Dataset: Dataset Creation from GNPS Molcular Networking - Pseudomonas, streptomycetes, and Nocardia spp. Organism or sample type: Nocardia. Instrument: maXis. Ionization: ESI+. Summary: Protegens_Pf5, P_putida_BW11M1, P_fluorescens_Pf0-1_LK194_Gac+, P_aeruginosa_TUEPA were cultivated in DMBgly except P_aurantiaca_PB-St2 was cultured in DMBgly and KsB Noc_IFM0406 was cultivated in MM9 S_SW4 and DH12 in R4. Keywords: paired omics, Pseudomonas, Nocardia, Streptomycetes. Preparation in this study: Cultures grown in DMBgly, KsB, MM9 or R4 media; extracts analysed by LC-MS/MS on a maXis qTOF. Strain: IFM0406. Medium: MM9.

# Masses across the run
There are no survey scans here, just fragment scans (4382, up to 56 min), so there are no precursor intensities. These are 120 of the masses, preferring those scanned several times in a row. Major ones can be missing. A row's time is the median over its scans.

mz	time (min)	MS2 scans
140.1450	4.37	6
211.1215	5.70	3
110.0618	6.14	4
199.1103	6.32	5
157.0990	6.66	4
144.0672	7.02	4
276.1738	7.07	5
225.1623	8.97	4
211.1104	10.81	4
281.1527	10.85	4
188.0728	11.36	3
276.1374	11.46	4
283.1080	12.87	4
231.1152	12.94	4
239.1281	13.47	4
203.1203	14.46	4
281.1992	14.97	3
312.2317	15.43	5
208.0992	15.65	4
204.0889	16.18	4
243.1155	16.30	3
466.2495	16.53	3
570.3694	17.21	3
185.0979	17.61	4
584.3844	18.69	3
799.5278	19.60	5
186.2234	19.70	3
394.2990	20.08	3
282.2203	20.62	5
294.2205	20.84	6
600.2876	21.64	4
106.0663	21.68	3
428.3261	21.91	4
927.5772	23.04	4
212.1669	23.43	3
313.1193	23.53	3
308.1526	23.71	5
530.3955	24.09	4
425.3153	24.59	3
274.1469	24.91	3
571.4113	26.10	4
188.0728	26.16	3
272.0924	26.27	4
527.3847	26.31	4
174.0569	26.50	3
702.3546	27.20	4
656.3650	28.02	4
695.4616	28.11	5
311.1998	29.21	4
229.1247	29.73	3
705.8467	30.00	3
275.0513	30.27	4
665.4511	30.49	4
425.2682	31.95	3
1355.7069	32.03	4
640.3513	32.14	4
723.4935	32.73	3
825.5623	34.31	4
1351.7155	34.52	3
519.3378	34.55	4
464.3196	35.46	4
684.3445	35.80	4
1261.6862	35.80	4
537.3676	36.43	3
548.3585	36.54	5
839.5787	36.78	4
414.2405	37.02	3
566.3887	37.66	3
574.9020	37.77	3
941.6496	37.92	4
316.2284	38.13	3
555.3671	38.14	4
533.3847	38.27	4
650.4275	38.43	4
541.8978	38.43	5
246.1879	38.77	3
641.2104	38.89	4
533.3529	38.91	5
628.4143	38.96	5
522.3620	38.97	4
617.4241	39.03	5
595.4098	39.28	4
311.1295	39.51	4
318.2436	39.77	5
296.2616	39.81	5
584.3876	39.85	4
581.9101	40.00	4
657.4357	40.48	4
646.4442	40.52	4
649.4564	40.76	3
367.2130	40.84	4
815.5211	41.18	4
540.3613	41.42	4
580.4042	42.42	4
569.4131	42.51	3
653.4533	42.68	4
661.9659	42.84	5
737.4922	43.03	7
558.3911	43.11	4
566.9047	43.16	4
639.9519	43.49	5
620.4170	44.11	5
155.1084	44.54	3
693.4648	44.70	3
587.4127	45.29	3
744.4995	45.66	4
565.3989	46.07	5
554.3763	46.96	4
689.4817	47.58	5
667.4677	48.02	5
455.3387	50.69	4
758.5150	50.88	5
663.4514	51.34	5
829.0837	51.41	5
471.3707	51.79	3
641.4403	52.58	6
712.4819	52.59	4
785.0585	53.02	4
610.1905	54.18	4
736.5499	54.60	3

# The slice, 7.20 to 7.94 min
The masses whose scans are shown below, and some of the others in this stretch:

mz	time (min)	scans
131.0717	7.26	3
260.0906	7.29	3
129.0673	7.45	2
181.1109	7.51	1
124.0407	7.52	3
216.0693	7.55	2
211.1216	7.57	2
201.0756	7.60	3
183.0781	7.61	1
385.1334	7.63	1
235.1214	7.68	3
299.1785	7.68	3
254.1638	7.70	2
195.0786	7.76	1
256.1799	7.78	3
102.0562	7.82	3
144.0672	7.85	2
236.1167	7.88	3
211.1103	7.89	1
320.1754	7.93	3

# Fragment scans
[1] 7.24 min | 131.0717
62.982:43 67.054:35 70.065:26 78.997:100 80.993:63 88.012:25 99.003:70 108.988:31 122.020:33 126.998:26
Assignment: Precursor loses CH2O2 + H2O to 67.054. Fragments with one fitting formula: 70.065 C4H8N+, 67.054 C5H7+. Often a marker: 70.065 (proline immonium); isomers are possible.

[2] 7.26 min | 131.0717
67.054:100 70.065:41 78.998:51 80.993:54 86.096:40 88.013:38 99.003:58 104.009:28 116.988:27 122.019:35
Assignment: Precursor loses CH2O2 + H2O to 67.054. Fragments with one fitting formula: 70.065 C4H8N+, 67.054 C5H7+. Often a marker: 70.065 (proline immonium); isomers are possible.

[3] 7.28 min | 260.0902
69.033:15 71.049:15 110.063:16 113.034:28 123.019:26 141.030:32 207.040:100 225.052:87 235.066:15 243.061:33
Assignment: [M+H]+ of C9H13N3O6; best candidate, uncertain: Pyrazofurin, NC(=O)c1n[nH]c(C2OC(CO)C(O)C2O)c1O. Estimated probability 0.57.
Peak formulas, by exact mass:
69.033: C4H5O+ loss of C5H9N3O5
71.049: C4H7O+ loss of C5H7N3O5
113.034: C4H5N2O2+ loss of C5H9NO4
123.019: C5H3N2O2+ loss of C4H11NO4
141.030: C5H5N2O3+ loss of C4H9NO3
207.040: C9H7N2O4+ loss of 2 H2O + NH3
225.052: C9H9N2O5+ loss of H2O + NH3
243.061: C9H11N2O6+ loss of NH3
Possible structures for C9H13N3O6 [M+H]+ (probability):
0.57 Pyrazofurin, NC(=O)c1n[nH]c(C2OC(CO)C(O)C2O)c1O
0.43 other

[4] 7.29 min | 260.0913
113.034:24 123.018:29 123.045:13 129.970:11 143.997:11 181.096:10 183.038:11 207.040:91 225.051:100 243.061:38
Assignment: [M+H]+ of C9H13N3O6; best candidate, uncertain: Pyrazofurin, NC(=O)c1n[nH]c(C2OC(CO)C(O)C2O)c1O. Estimated probability 0.57.
Peak formulas, by exact mass:
113.034: C4H5N2O2+ loss of C5H9NO4
123.018: C5H3N2O2+ loss of C4H11NO4
123.045: C7H7O2+ loss of C2H7N3O4
207.040: C9H7N2O4+ loss of 2 H2O + NH3
225.051: C9H9N2O5+ loss of H2O + NH3
243.061: C9H11N2O6+ loss of NH3
Possible structures for C9H13N3O6 [M+H]+ (probability):
0.57 Pyrazofurin, NC(=O)c1n[nH]c(C2OC(CO)C(O)C2O)c1O
0.43 other

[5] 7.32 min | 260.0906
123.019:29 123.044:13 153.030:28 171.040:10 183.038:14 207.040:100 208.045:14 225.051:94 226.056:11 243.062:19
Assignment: [M+H]+ of C9H13N3O6; best candidate, uncertain: Pyrazofurin, NC(=O)c1n[nH]c(C2OC(CO)C(O)C2O)c1O. Estimated probability 0.61. Class: Nucleoside and nucleotide analogues.
Peak formulas, by exact mass:
123.019: C5H3N2O2+ loss of C4H11NO4
123.044: C7H7O2+ loss of C2H7N3O4
153.030: C6H5N2O3+ loss of C3H9NO3
171.040: C6H7N2O4+ loss of C3H7NO2
207.040: C9H7N2O4+ loss of 2 H2O + NH3
225.051: C9H9N2O5+ loss of H2O + NH3
243.062: C9H11N2O6+ loss of NH3
Possible structures for C9H13N3O6 [M+H]+ (probability):
0.61 Pyrazofurin, NC(=O)c1n[nH]c(C2OC(CO)C(O)C2O)c1O
0.39 other

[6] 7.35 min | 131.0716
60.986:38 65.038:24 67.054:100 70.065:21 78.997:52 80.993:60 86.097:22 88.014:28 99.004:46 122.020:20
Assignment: Precursor loses CH2O2 + H2O to 67.054. Fragments with one fitting formula: 70.065 C4H8N+, 67.054 C5H7+, 65.038 C5H5+. Often a marker: 70.065 (proline immonium); isomers are possible.

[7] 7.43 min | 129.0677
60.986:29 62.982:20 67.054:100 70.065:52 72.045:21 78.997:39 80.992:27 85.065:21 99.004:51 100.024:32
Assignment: Ion formula probably C5H9N2O2+. Some main peaks are unassigned, so the spectrum may be mixed.

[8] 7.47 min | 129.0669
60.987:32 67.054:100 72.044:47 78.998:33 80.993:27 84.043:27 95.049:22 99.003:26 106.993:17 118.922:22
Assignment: Ion formula probably C5H9N2O2+. Some main peaks are unassigned, so the spectrum may be mixed.

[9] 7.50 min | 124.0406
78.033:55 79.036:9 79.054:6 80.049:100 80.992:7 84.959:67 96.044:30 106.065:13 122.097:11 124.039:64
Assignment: C6H6NO2+; most likely C6H5NO2 as [M+H]+. No structure assigned. Estimated probability 0.75.
Peak formulas, by exact mass:
78.033: C5H4N+ loss of CH2O2
80.049: C5H6N+ loss of CO2
96.044: C5H6NO+ loss of CO
124.039: C6H6NO2+ precursor
Possible structures for C6H5NO2 [M+H]+ (probability):
0.18 nicotinic acid, O=C(O)c1cccnc1
0.82 other

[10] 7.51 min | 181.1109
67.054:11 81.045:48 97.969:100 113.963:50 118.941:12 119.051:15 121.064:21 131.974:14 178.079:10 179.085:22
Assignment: Unknown.

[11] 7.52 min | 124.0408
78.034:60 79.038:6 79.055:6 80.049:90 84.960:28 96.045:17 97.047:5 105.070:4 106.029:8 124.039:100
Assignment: C6H6NO2+; most likely C6H5NO2 as [M+H]+. No structure assigned. Estimated probability 0.90.
Peak formulas, by exact mass:
78.034: C5H4N+ loss of CH2O2
80.049: C5H6N+ loss of CO2
96.045: C5H6NO+ loss of CO
106.029: C6H4NO+ loss of H2O
124.039: C6H6NO2+ precursor

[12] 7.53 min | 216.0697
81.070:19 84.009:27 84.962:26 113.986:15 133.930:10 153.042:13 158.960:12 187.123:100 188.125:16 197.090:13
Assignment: Fragments with one fitting formula: 84.009 C3H2NO2+, 81.070 C6H9+.

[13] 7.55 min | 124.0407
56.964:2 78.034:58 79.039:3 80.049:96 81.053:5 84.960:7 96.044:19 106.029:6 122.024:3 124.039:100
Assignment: Level 2: nicotinic acid | C6H5NO2 | [M+H]+ | O=C(O)c1cccnc1.
Peak formulas, by exact mass:
78.034: C5H4N+ loss of CH2O2
80.049: C5H6N+ loss of CO2
96.044: C5H6NO+ loss of CO
106.029: C6H4NO+ loss of H2O
124.039: C6H6NO2+ precursor

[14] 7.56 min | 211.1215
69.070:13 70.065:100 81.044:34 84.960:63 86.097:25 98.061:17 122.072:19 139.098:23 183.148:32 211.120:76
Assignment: Ion formula probably C9H15N4O2+. This spectrum alone may not be enough to confirm it. Estimated probability 0.81.
Peak formulas, by exact mass:
69.070: C5H9+ loss of C4H6N4O2
70.065: C4H8N+ loss of C5H7N3O2
81.044: C4H5N2+ loss of C5H10N2O2
86.097: C5H12N+ loss of C4H3N3O2
98.061: C5H8NO+ loss of C4H7N3O
122.072: C6H8N3+ loss of C3H7NO2
139.098: C6H11N4+ loss of C3H4O2
211.120: C9H15N4O2+ precursor

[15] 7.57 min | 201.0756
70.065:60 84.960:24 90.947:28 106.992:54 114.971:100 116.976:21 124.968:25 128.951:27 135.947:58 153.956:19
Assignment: Fragments with one fitting formula: 70.065 C4H8N+. Often a marker: 70.065 (proline immonium); isomers are possible.

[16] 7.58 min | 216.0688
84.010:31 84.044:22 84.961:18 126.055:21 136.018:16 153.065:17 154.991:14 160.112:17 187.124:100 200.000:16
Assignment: Fragments with one fitting formula: 84.044 C4H6NO+. Often a marker: 84.044 (glutamate or glutamine fragment); isomers are possible.

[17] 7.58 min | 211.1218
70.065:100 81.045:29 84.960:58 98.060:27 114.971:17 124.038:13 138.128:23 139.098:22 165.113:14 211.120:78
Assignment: Ion formula probably C9H15N4O2+. This spectrum alone may not be enough to confirm it. Estimated probability 0.82.
Peak formulas, by exact mass:
70.065: C4H8N+ loss of C5H7N3O2
81.045: C4H5N2+ loss of C5H10N2O2
98.060: C5H8NO+ loss of C4H7N3O
139.098: C6H11N4+ loss of C3H4O2
165.113: C8H13N4+ loss of CH2O2
211.120: C9H15N4O2+ precursor

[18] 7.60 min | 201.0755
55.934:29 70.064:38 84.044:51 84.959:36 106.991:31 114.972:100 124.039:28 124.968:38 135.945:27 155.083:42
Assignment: Fragments with one fitting formula: 84.044 C4H6NO+, 70.064 C4H8N+. Often a marker: 84.044 (glutamate or glutamine fragment), 70.064 (proline immonium); isomers are possible.

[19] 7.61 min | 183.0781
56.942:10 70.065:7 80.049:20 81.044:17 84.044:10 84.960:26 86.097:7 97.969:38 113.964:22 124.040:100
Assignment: C8H11N2O3+; most likely C8H10N2O3 as [M+H]+. No structure assigned. Estimated probability 0.93.
Peak formulas, by exact mass:
70.065: C4H8N+ loss of C4H3NO3
80.049: C5H6N+ loss of C3H5NO3
81.044: C4H5N2+ loss of C4H6O3
84.044: C4H6NO+ loss of C4H5NO2
124.040: C6H6NO2+ loss of C2H5NO

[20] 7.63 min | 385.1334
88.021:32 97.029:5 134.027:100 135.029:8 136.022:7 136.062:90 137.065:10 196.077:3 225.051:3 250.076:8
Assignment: [M+H]+ of C14H20N6O5S: S-adenosylhomocysteine, Nc1ncnc2c1ncn2C1OC(CSCCC(N)C(=O)O)C(O)C1O, or an isomer much like it. Estimated probability 0.96. Class: 5'-deoxyribonucleosides.
Peak formulas, by exact mass:
88.021: C3H6NS+
97.029: C5H5O2+
134.027: C4H8NO2S+
136.022: C7H6NS+
136.062: C5H6N5+
Possible structures for C14H20N6O5S [M+H]+ (probability):
0.44 S-adenosylhomocysteine, Nc1ncnc2c1ncn2C1OC(CSCCC(N)C(=O)O)C(O)C1O
0.56 other

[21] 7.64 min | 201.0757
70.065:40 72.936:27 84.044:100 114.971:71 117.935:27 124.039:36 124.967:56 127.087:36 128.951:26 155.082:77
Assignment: Fragments with one fitting formula: 127.087 C6H11N2O+, 84.044 C4H6NO+, 70.065 C4H8N+. Often a marker: 84.044 (glutamate or glutamine fragment), 70.065 (proline immonium); isomers are possible.

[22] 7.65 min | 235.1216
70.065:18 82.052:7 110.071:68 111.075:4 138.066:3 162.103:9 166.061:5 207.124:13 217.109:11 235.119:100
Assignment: [M+H]+ of C11H14N4O2; best candidate, uncertain: Cyclo(his-pro), O=C1C(Cc2cnc[nH]2)N=C(O)C2CCCN12. Estimated probability 0.58. Class: Carboxylic acids and derivatives.
Peak formulas, by exact mass:
70.065: C4H8N+ loss of C7H7N3O2
110.071: C5H8N3+ loss of C6H7NO2
138.066: C6H8N3O+ loss of C5H7NO
162.103: C9H12N3+ loss of C2H3NO2
166.061: C7H8N3O2+ loss of C4H7N
207.124: C10H15N4O+ loss of CO
217.109: C11H13N4O+ loss of H2O
235.119: C11H15N4O2+ precursor
Possible structures for C11H14N4O2 [M+H]+ (probability):
0.58 Cyclo(his-pro), O=C1C(Cc2cnc[nH]2)N=C(O)C2CCCN12
0.42 other

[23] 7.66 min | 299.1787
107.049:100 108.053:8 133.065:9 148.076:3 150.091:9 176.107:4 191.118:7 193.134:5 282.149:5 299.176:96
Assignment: Ion formula probably C18H23N2O2+. Estimated probability 0.84.
Peak formulas, by exact mass:
107.049: C7H7O+ loss of C11H16N2O
133.065: C9H9O+ loss of C9H14N2O
150.091: C9H12NO+ loss of C9H11NO
176.107: C11H14NO+ loss of C7H9NO
191.118: C11H15N2O+ loss of C7H8O
193.134: C11H17N2O+ loss of C7H6O
282.149: C18H20NO2+ loss of NH3
299.176: C18H23N2O2+ precursor

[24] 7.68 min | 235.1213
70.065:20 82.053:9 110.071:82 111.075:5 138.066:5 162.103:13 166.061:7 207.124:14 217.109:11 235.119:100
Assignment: The ion is C11H15N4O2+. Estimated probability 1.00. Class: Carboxylic acids and derivatives.
Peak formulas, by exact mass:
70.065: C4H8N+ loss of C7H7N3O2
110.071: C5H8N3+ loss of C6H7NO2
138.066: C6H8N3O+ loss of C5H7NO
162.103: C9H12N3+ loss of C2H3NO2
166.061: C7H8N3O2+ loss of C4H7N
207.124: C10H15N4O+ loss of CO
217.109: C11H13N4O+ loss of H2O
235.119: C11H15N4O2+ precursor

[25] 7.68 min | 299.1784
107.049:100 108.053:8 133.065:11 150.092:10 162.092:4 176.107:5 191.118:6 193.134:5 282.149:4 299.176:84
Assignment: Ion formula probably C18H23N2O2+. Estimated probability 0.84.
Peak formulas, by exact mass:
107.049: C7H7O+ loss of C11H16N2O
133.065: C9H9O+ loss of C9H14N2O
150.092: C9H12NO+ loss of C9H11NO
176.107: C11H14NO+ loss of C7H9NO
191.118: C11H15N2O+ loss of C7H8O
193.134: C11H17N2O+ loss of C7H6O
282.149: C18H20NO2+ loss of NH3
299.176: C18H23N2O2+ precursor

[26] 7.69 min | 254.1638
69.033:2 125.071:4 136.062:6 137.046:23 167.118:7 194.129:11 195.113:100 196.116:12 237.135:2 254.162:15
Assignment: C11H20N5O2+; most likely C11H19N5O2 as [M+H]+. No structure assigned. Estimated probability 0.98. Class: Carboxylic acids and derivatives.
Peak formulas, by exact mass:
136.062: C5H6N5+ loss of C6H14O2
137.046: C5H5N4O+ loss of C6H15NO
167.118: C9H15N2O+ loss of C2H5N3O
194.129: C10H16N3O+ loss of CH4N2O
195.113: C10H15N2O2+ loss of CH5N3
254.162: C11H20N5O2+ precursor
Possible structures for C11H19N5O2 [M+H]+ (probability):
0.42 Verpacamide A, NC(N)=NCCCC1NC(=O)C2CCCN2C1=O
0.58 other

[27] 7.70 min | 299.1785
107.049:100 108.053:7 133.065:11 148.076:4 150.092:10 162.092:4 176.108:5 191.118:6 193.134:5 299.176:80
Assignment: Ion formula probably C18H23N2O2+. Estimated probability 0.84.
Peak formulas, by exact mass:
107.049: C7H7O+ loss of C11H16N2O
133.065: C9H9O+ loss of C9H14N2O
150.092: C9H12NO+ loss of C9H11NO
162.092: C10H12NO+ loss of C8H11NO
176.108: C11H14NO+ loss of C7H9NO
191.118: C11H15N2O+ loss of C7H8O
193.134: C11H17N2O+ loss of C7H6O
299.176: C18H23N2O2+ precursor

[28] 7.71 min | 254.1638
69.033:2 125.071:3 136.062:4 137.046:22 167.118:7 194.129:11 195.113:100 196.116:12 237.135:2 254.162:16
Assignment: C11H20N5O2+; most likely C11H19N5O2 as [M+H]+. No structure assigned. Estimated probability 0.98. Class: Carboxylic acids and derivatives.
Peak formulas, by exact mass:
136.062: C5H6N5+ loss of C6H14O2
137.046: C5H5N4O+ loss of C6H15NO
167.118: C9H15N2O+ loss of C2H5N3O
194.129: C10H16N3O+ loss of CH4N2O
195.113: C10H15N2O2+ loss of CH5N3
254.162: C11H20N5O2+ precursor
Possible structures for C11H19N5O2 [M+H]+ (probability):
0.42 Verpacamide A, NC(N)=NCCCC1NC(=O)C2CCCN2C1=O
0.58 other

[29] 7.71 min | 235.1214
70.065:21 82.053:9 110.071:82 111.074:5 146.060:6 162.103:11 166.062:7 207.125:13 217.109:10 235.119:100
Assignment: [M+H]+ of C11H14N4O2; best candidate, uncertain: Cyclo(his-pro), O=C1C(Cc2cnc[nH]2)N=C(O)C2CCCN12. Estimated probability 0.57.
Peak formulas, by exact mass:
70.065: C4H8N+ loss of C7H7N3O2
110.071: C5H8N3+ loss of C6H7NO2
146.060: C9H8NO+ loss of C2H7N3O
162.103: C9H12N3+ loss of C2H3NO2
166.062: C7H8N3O2+ loss of C4H7N
207.125: C10H15N4O+ loss of CO
217.109: C11H13N4O+ loss of H2O
235.119: C11H15N4O2+ precursor
Possible structures for C11H14N4O2 [M+H]+ (probability):
0.57 Cyclo(his-pro), O=C1C(Cc2cnc[nH]2)N=C(O)C2CCCN12
0.43 other

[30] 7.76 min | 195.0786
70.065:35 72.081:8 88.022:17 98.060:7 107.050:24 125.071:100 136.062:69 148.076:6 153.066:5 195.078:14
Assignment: Ion formula probably C9H11N2O3+. This spectrum alone may not be enough to confirm it. Estimated probability 0.81.
Peak formulas, by exact mass:
70.065: C4H8N+ loss of C5H3NO3
98.060: C5H8NO+ loss of C4H3NO2
107.050: C7H7O+ loss of C2H4N2O2
125.071: C6H9N2O+ loss of C3H2O2
136.062: C7H8N2O+•
153.066: C7H9N2O2+ loss of C2H2O
195.078: C9H11N2O3+ precursor

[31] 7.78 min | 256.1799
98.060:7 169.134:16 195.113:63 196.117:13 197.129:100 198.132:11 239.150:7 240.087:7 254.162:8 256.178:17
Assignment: Ion formula probably C11H22N5O2+. Estimated probability 0.67.
Peak formulas, by exact mass:
98.060: C5H8NO+ loss of C6H14N4O
169.134: C9H17N2O+ loss of C2H5N3O
195.113: C10H15N2O2+ loss of CH7N3
197.129: C10H17N2O2+ loss of CH5N3
239.150: C11H19N4O2+ loss of NH3
256.178: C11H22N5O2+ precursor
Possible structures for C11H21N5O2 [M+H]+ (probability):
0.16 CC(C)C1NC(=O)C(CCCNC(=N)N)NC1=O (in silico)
0.84 other

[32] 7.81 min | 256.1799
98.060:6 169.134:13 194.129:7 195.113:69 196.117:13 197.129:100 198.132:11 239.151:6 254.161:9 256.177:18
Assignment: Ion formula probably C11H22N5O2+. Estimated probability 0.67.
Peak formulas, by exact mass:
98.060: C5H8NO+ loss of C6H14N4O
169.134: C9H17N2O+ loss of C2H5N3O
194.129: C10H16N3O+ loss of CH6N2O
195.113: C10H15N2O2+ loss of CH7N3
197.129: C10H17N2O2+ loss of CH5N3
239.151: C11H19N4O2+ loss of NH3
256.177: C11H22N5O2+ precursor
Possible structures for C11H21N5O2 [M+H]+ (probability):
0.16 CC(C)C1NC(=O)C(CCCNC(=N)N)NC1=O (in silico)
0.84 other

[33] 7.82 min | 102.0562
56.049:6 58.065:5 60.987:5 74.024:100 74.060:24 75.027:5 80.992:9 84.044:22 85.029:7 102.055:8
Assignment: Ion formula probably C4H8NO2+. May be an in-source fragment. Estimated probability 0.87.
Peak formulas, by exact mass:
56.049: C3H6N+ loss of CH2O2
58.065: C3H8N+ loss of CO2
74.024: C2H4NO2+ loss of C2H4
74.060: C3H8NO+ loss of CO
84.044: C4H6NO+ loss of H2O
85.029: C4H5O2+ loss of NH3
102.055: C4H8NO2+ precursor

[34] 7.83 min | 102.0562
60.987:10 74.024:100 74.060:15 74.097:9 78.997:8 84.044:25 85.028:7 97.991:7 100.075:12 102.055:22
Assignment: The ion is C4H8NO2+. May be an in-source fragment. Estimated probability 0.92.
Peak formulas, by exact mass:
74.024: C2H4NO2+ loss of C2H4
74.060: C3H8NO+ loss of CO
84.044: C4H6NO+ loss of H2O
85.028: C4H5O2+ loss of NH3
102.055: C4H8NO2+ precursor

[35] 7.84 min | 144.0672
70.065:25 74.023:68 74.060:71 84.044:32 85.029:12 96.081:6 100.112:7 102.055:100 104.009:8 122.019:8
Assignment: Tentatively Acetyl-homoserine lactone, CC(=O)NC1CCOC1=O or a related isomer (C6H9NO3, [M+H]+). Estimated probability 0.50. Class: Carboxylic acids and derivatives.
Peak formulas, by exact mass:
70.065: C4H8N+ loss of C2H2O3
74.023: C2H4NO2+ loss of C4H6O
74.060: C3H8NO+ loss of C3H2O2
84.044: C4H6NO+ loss of C2H4O2
85.029: C4H5O2+ loss of C2H5NO
102.055: C4H8NO2+ loss of C2H2O
Possible structures for C6H9NO3 [M+H]+ (probability):
0.31 Acetyl-homoserine lactone, CC(=O)NC1CCOC1=O
0.69 other

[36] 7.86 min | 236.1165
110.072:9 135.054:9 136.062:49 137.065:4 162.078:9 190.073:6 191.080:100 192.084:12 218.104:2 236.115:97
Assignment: Ion formula probably C10H14N5O2+. Estimated probability 0.80. Class: Imidazopyrimidines.
Peak formulas, by exact mass:
110.072: C5H8N3+ loss of C5H6N2O2
136.062: C5H6N5+ loss of C5H8O2
162.078: C7H8N5+ loss of C3H6O2
190.073: C8H8N5O+ loss of C2H6O
236.115: C10H14N5O2+ precursor

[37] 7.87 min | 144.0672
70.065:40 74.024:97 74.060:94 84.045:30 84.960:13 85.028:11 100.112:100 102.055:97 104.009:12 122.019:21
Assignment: The ion is C6H10NO3+. Estimated probability 1.00. Class: Carboxylic acids and derivatives.
Peak formulas, by exact mass:
70.065: C4H8N+ loss of C2H2O3
74.024: C2H4NO2+ loss of C4H6O
74.060: C3H8NO+ loss of C3H2O2
84.045: C4H6NO+ loss of C2H4O2
85.028: C4H5O2+ loss of C2H5NO
102.055: C4H8NO2+ loss of C2H2O

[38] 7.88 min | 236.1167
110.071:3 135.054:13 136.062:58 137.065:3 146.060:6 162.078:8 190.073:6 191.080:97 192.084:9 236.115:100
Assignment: C10H14N5O2+; most likely C10H13N5O2 as [M+H]+. No structure assigned. Estimated probability 0.80.
Peak formulas, by exact mass:
135.054: C5H5N5+•
136.062: C5H6N5+ loss of C5H8O2
162.078: C7H8N5+ loss of C3H6O2
190.073: C8H8N5O+ loss of C2H6O
236.115: C10H14N5O2+ precursor

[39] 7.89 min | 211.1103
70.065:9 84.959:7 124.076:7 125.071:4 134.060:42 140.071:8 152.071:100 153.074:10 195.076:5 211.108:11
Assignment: [M+H]+ of C10H14N2O3; best candidate, uncertain: CC(=O)NCc1c(CO)cnc(C)c1O. Estimated probability 0.62. Class: Pyridines and derivatives.
Peak formulas, by exact mass:
70.065: C4H8N+ loss of C6H7NO3
124.076: C7H10NO+ loss of C3H5NO2
125.071: C6H9N2O+ loss of C4H6O2
134.060: C8H8NO+ loss of C2H7NO2
140.071: C7H10NO2+ loss of C3H5NO
152.071: C8H10NO2+ loss of C2H5NO
195.076: C9H11N2O3+ loss of CH4
211.108: C10H15N2O3+ precursor
Possible structures for C10H14N2O3 [M+H]+ (probability):
0.62 CC(=O)NCc1c(CO)cnc(C)c1O
0.04 CC(=O)NCc1c(C)cc(C)n(O)c1=O
0.04 CC(=O)OCc1cnc(C)c(O)c1CN
0.30 other

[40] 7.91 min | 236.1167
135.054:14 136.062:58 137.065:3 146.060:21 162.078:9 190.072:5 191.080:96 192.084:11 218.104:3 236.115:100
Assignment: C10H14N5O2+; most likely C10H13N5O2 as [M+H]+. No structure assigned. Estimated probability 0.80. Class: Imidazopyrimidines.
Peak formulas, by exact mass:
135.054: C5H5N5+•
136.062: C5H6N5+ loss of C5H8O2
162.078: C7H8N5+ loss of C3H6O2
190.072: C8H8N5O+ loss of C2H6O
236.115: C10H14N5O2+ precursor

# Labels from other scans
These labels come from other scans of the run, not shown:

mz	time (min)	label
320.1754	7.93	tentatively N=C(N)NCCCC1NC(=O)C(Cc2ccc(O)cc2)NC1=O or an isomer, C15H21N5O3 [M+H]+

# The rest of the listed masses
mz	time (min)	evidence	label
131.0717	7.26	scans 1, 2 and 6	not assigned
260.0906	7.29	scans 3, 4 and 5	tentatively Pyrazofurin, C9H13N3O6 [M+H]+
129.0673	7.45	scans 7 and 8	tentatively C5H9N2O2+ (the spectrum may be mixed)
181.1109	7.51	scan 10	not assigned
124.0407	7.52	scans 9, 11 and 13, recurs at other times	putatively nicotinic acid, C6H5NO2 [M+H]+ (perhaps background, or a peak's tail)
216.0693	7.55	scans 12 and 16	not assigned
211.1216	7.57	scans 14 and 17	tentatively C9H15N4O2+
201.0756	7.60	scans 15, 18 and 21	not assigned
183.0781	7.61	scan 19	probably C8H10N2O3 [M+H]+
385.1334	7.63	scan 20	S-adenosylhomocysteine or an isomer, C14H20N6O5S [M+H]+
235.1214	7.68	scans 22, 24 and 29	tentatively Cyclo(his-pro), C11H14N4O2 [M+H]+
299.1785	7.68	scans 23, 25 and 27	tentatively C18H23N2O2+
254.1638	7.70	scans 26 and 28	probably C11H19N5O2 [M+H]+
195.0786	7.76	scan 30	tentatively C9H11N2O3+
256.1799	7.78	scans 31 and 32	tentatively C11H22N5O2+
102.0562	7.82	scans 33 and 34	tentatively C4H8NO2+
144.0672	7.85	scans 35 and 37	tentatively Acetyl-homoserine lactone or an isomer, C6H9NO3 [M+H]+
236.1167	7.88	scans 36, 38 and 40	probably C10H13N5O2 [M+H]+
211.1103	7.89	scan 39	tentatively CC(=O)NCc1c(CO)cnc(C)c1O, C10H14N2O3 [M+H]+